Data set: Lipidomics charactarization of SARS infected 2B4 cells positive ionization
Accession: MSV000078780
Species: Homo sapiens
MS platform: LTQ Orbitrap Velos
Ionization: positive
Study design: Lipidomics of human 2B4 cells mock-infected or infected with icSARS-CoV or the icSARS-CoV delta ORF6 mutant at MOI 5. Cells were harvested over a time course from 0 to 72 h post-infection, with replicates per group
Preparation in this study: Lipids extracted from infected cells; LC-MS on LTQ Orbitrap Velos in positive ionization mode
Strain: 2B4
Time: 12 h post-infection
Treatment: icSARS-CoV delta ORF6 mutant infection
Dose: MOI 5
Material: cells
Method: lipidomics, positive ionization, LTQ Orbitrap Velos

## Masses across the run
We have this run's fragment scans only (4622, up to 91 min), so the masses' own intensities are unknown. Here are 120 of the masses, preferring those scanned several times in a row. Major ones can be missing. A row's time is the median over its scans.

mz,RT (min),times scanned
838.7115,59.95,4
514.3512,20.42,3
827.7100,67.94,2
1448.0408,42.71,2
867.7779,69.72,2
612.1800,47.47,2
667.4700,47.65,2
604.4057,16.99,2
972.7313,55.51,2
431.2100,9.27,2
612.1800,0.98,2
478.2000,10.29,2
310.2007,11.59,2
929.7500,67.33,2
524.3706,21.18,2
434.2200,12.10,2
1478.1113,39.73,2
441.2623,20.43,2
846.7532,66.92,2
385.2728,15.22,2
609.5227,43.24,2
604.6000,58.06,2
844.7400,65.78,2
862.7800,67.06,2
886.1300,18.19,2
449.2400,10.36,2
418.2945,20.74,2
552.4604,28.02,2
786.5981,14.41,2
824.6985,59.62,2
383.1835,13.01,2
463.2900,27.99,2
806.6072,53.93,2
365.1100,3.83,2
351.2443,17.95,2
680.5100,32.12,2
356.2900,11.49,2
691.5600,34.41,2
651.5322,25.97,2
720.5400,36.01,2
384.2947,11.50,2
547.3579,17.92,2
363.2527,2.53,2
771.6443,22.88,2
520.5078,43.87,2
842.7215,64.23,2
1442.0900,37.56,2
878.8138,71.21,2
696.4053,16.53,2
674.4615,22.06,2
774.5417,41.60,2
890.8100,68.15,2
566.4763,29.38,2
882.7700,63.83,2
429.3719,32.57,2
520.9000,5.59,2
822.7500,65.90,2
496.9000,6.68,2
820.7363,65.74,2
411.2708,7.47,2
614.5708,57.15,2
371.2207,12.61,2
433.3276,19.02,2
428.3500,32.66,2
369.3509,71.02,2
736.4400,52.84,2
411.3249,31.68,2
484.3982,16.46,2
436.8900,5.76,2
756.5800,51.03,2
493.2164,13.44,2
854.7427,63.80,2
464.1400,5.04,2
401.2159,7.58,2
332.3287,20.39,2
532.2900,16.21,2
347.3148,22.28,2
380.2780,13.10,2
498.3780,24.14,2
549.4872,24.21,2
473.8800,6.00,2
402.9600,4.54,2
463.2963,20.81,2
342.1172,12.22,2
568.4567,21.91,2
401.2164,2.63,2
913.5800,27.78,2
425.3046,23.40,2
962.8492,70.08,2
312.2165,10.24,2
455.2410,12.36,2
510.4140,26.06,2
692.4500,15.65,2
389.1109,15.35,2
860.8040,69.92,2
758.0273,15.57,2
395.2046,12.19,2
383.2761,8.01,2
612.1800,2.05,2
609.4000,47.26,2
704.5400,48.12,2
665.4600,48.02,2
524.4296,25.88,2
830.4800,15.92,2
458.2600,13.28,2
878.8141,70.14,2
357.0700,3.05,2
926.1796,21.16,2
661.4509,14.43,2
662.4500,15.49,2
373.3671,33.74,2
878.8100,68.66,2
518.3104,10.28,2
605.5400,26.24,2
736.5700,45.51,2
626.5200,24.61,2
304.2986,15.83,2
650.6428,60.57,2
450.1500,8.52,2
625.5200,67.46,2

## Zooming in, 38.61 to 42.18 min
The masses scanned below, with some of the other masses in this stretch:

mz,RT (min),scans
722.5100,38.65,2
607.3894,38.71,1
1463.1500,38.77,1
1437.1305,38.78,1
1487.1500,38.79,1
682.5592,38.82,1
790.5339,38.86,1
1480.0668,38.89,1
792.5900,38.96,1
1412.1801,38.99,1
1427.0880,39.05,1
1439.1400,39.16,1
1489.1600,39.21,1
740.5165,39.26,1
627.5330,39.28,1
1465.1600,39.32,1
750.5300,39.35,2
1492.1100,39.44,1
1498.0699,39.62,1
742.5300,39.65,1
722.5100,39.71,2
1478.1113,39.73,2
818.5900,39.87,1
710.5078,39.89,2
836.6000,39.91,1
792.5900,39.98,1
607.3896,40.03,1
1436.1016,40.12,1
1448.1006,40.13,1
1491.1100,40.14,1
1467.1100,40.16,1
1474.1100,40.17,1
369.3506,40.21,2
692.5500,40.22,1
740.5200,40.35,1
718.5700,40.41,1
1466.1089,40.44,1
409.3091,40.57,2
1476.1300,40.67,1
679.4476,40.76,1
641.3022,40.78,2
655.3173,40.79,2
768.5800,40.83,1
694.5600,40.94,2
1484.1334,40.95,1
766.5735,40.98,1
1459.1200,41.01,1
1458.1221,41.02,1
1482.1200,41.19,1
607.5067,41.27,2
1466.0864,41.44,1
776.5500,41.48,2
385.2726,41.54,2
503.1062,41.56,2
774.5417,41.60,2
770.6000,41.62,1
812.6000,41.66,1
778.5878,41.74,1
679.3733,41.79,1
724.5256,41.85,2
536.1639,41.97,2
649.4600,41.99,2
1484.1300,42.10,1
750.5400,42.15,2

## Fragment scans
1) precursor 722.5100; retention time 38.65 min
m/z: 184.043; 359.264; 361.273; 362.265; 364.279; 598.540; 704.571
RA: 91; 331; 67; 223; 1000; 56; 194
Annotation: The ion is C41H73NO7P+. A better scan would help confirm this.

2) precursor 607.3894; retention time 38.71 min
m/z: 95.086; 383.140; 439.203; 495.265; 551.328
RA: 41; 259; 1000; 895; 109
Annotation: Ion C38H56O4P+, likely [M+H]+ of C38H55O4P; structure open. Class: Organic phosphoric acids and derivatives.
Possible structures for C38H55O4P [M+H]+ (probability): CC(C)(C)c1ccc(OP(=O)(Oc2ccc(C(C)(C)C)cc2C(C)(C)C)Oc2ccc(C(C)(C)C)cc2C(C)(C)C)cc1 (in silico) 0.16; (2-tert-butylphenyl) bis(2,4-ditert-butylphenyl) phosphate, CC(C)(C)c1ccc(OP(=O)(Oc2ccccc2C(C)(C)C)Oc2ccc(C(C)(C)C)cc2C(C)(C)C)c(C(C)(C)C)c1 0.04; not listed 0.80
Annotated peaks: 95.086 = C7H11+; 383.140 = C22H24O4P+; 439.203 = C26H32O4P+; 495.265 = C30H40O4P+; 551.328 = C34H48O4P+ (loss of C4H8)

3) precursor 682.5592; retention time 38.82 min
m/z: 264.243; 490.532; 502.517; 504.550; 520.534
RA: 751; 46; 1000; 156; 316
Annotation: Reads as inorganic or metal-containing ion.

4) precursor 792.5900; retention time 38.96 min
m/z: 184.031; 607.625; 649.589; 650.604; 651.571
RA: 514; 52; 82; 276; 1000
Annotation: Tentative composition C46H83NO7P+. A better scan would help confirm this.
Annotated peaks: 649.589 = C45H77O2+; 651.571 = C44H75O3+

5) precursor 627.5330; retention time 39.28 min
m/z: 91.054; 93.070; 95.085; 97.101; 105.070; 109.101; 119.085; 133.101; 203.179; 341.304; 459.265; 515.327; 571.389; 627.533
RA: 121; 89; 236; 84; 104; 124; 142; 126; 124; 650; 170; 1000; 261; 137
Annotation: Tentative composition C41H71O4+.
Annotated peaks: 91.054 = C7H7+; 93.070 = C7H9+; 95.085 = C7H11+; 97.101 = C7H13+; 105.070 = C8H9+; 109.101 = C8H13+; 119.085 = C9H11+; 133.101 = C10H13+; 203.179 = C15H23+; 341.304 = C21H41O3+; 627.533 = C41H71O4+ (precursor)

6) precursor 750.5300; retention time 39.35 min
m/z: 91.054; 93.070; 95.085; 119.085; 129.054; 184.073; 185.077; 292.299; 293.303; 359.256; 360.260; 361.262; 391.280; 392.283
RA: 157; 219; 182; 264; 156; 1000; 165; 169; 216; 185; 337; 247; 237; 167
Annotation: Small ions: 119.085 C9H11+, 95.085 C7H11+, 93.070 C7H9+, 91.054 C7H7+. Possible markers: 91.054 (benzyl or tropylium).

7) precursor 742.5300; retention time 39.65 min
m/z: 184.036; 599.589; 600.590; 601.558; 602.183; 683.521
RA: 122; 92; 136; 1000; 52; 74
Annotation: Tentative composition C39H78NNaO8P+. A better scan would help confirm this.

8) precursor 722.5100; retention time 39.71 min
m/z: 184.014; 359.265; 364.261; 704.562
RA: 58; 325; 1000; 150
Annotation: Tentative composition C41H73NO7P+. Class: Glycerophospholipids.
Annotated peaks: 364.261 = C18H39NO4P+

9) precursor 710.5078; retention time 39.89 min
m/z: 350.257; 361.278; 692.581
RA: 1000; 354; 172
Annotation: The ion is C40H73NO7P+. Class: Glycerophospholipids. A better scan would help confirm this.

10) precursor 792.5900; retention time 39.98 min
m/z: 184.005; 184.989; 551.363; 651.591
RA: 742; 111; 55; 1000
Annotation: Tentative composition C46H83NO7P+. A better scan would help confirm this.

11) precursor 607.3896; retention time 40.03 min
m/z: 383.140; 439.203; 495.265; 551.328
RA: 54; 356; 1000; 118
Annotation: Ion C38H56O4P+, likely [M+H]+ of C38H55O4P; structure open. Class: Organic phosphoric acids and derivatives.
Possible structures for C38H55O4P [M+H]+ (probability): CC(C)(C)c1ccc(OP(=O)(Oc2ccc(C(C)(C)C)cc2C(C)(C)C)Oc2ccc(C(C)(C)C)cc2C(C)(C)C)cc1 (in silico) 0.16; (2-tert-butylphenyl) bis(2,4-ditert-butylphenyl) phosphate, CC(C)(C)c1ccc(OP(=O)(Oc2ccccc2C(C)(C)C)Oc2ccc(C(C)(C)C)cc2C(C)(C)C)c(C(C)(C)C)c1 0.04; not listed 0.80
Annotated peaks: 383.140 = C22H24O4P+; 439.203 = C26H32O4P+; 495.265 = C30H40O4P+; 551.328 = C34H48O4P+ (loss of C4H8)

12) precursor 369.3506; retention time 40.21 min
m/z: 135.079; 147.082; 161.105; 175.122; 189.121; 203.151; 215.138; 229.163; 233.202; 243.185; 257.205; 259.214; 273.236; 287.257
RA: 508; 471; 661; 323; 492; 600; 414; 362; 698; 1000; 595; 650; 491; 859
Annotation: The ion is C27H45+. A better scan would help confirm this. Some main peaks are unassigned, so the spectrum may be mixed.

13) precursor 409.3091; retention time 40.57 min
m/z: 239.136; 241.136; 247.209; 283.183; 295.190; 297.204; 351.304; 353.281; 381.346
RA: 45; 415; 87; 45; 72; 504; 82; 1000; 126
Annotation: Tentative composition C28H41O2+. A better scan would help confirm this. Some main peaks are unassigned, so the spectrum may be mixed.

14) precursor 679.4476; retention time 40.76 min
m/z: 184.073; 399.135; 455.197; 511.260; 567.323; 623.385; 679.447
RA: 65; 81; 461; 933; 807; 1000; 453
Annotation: Ion C42H64O5P+, likely [M+H]+ of C42H63O5P; structure open. Class: Organic phosphoric acids and derivatives.
Annotated peaks: 399.135 = C22H24O5P+; 455.197 = C26H32O5P+; 511.260 = C30H40O5P+; 567.323 = C34H48O5P+; 623.385 = C38H56O5P+ (loss of C4H8); 679.447 = C42H64O5P+ (precursor)

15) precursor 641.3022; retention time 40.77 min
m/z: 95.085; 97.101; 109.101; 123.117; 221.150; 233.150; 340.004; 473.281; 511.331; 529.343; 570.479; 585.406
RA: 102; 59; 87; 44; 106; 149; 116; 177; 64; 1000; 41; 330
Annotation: Small ions: 109.101 C8H13+, 97.101 C7H13+, 95.085 C7H11+.

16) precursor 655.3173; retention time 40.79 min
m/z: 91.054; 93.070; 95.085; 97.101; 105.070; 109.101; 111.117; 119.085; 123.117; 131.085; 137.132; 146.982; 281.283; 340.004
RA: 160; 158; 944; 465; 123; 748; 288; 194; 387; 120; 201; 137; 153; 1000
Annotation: Ranked ion formulas (unconfirmed): C31H53NaO11P+ 0.25. Small ions: 137.132 C10H17+, 131.085 C10H11+, 123.117 C9H15+, 119.085 C9H11+, 111.117 C8H15+, 109.101 C8H13+, 105.070 C8H9+, 97.101 C7H13+, 95.085 C7H11+, 93.070 C7H9+, 91.054 C7H7+. Possible markers: 91.054 (benzyl or tropylium).

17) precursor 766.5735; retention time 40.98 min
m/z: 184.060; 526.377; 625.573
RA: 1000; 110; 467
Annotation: Tentative composition C44H81NO7P+. A better scan would help confirm this.
Annotated peaks: 184.060 = C8H10NO4+; 526.377 = C30H55O5P+•

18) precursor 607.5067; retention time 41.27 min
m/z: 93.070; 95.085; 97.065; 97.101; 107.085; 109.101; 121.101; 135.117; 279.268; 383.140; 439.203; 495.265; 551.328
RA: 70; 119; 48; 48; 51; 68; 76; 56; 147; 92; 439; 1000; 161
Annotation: Small ions: 135.117 C10H15+, 121.101 C9H13+, 109.101 C8H13+, 107.085 C8H11+, 95.085 C7H11+, 93.070 C7H9+.

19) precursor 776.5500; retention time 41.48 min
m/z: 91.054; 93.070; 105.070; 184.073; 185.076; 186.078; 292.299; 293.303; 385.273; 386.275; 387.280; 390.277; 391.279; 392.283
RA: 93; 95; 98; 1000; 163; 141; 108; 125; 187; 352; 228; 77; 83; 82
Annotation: Small ions: 105.070 C8H9+, 93.070 C7H9+, 91.054 C7H7+.

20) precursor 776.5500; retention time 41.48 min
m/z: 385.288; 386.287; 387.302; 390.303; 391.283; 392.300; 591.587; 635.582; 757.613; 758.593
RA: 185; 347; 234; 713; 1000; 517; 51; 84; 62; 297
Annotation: Tentative composition C45H77NO7P+. What was isolated is the M+2 isotope of that ion.

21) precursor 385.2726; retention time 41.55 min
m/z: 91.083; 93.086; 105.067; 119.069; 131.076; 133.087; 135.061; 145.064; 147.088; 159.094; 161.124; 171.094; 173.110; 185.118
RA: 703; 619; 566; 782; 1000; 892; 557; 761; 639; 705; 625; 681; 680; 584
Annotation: Tentative composition C25H37O3+. Some main peaks are unassigned, so the spectrum may be mixed.

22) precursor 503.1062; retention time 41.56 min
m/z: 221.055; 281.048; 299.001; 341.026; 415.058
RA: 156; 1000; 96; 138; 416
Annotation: Reads as siloxane background ion. A better scan would help confirm this.

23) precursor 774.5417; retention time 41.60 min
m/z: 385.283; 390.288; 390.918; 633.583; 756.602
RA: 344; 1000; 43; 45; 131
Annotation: Tentative composition C45H77NO7P+. A better scan would help confirm this.

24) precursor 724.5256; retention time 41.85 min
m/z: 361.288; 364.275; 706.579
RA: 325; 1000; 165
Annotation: Tentative composition C41H75NO7P+. A better scan would help confirm this.
Annotated peaks: 361.288 = C27H37+

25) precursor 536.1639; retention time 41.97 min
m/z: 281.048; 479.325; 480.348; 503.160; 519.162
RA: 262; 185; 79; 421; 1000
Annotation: Reads as siloxane background ion. A better scan would help confirm this.

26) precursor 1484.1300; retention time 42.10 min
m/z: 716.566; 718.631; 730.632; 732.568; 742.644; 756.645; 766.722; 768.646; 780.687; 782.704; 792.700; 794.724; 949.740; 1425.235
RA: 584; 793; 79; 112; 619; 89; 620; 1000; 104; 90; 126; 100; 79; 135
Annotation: Tentative composition C84H161N2O14P2+. Another ion of the same compound would help confirm this. Some main peaks are unassigned, so the spectrum may be mixed.

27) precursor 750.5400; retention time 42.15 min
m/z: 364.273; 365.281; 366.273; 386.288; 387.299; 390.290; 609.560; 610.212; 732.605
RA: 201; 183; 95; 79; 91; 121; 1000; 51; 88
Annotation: Ion C43H77NO7P+, likely [M+H]+ of C43H76NO7P; structure open. Class: Glycerophospholipids. A better scan would help confirm this.
Annotated peaks: 365.281 = C19H42O4P+; 609.560 = C42H73O2+

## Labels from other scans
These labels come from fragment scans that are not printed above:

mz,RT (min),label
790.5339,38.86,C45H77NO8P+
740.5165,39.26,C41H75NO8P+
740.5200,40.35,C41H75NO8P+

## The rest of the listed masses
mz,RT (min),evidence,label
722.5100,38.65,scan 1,probably C41H73NO7P+
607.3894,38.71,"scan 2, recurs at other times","probably C38H55O4P [M+H]+ (perhaps background, or a peak's tail)"
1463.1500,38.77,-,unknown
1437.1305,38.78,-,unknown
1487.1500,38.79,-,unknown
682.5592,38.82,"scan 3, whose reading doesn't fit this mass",unknown
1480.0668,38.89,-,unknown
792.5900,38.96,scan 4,tentatively C46H83NO7P+
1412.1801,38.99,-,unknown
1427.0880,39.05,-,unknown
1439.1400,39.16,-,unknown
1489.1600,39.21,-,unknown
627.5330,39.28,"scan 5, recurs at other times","tentatively C41H71O4+ (perhaps background, or a peak's tail)"
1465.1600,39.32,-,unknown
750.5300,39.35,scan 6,unknown
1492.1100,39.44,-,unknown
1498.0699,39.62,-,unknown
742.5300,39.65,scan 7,tentatively C39H78NNaO8P+
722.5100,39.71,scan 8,tentatively C41H73NO7P+
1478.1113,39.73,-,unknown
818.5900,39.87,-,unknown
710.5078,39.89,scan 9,probably C40H73NO7P+
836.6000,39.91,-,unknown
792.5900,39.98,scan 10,tentatively C46H83NO7P+
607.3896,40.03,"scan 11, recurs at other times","probably C38H55O4P [M+H]+ (perhaps background, or a peak's tail)"
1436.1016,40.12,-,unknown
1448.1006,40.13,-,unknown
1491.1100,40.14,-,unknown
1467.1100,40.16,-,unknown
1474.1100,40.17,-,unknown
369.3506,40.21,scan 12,probably C27H45+ (the spectrum may be mixed)
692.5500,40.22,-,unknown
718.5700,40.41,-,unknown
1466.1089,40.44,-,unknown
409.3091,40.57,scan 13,tentatively C28H41O2+ (the spectrum may be mixed)
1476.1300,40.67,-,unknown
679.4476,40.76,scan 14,probably C42H63O5P [M+H]+
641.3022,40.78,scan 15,unknown
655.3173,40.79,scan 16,unknown
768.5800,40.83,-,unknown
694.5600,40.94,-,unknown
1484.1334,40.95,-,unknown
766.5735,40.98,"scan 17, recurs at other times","tentatively C44H81NO7P+ (perhaps background, or a peak's tail)"
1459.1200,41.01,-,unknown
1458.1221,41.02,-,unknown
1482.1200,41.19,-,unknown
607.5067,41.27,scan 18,unknown
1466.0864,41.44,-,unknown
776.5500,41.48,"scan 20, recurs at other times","perhaps an isotope peak of C45H77NO7P+ (perhaps background, or a peak's tail)"
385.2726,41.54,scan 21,tentatively C25H37O3+ (the spectrum may be mixed)
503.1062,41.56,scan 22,probably a siloxane background ion
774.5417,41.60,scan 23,tentatively C45H77NO7P+
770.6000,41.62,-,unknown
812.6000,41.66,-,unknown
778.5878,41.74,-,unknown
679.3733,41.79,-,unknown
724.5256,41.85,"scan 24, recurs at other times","tentatively C41H75NO7P+ (perhaps background, or a peak's tail)"
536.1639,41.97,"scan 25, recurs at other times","probably a siloxane background ion (perhaps background, or a peak's tail)"
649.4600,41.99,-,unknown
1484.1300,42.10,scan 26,tentatively C84H161N2O14P2+ (the spectrum may be mixed)
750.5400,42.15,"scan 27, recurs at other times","probably C43H76NO7P [M+H]+ (perhaps background, or a peak's tail)"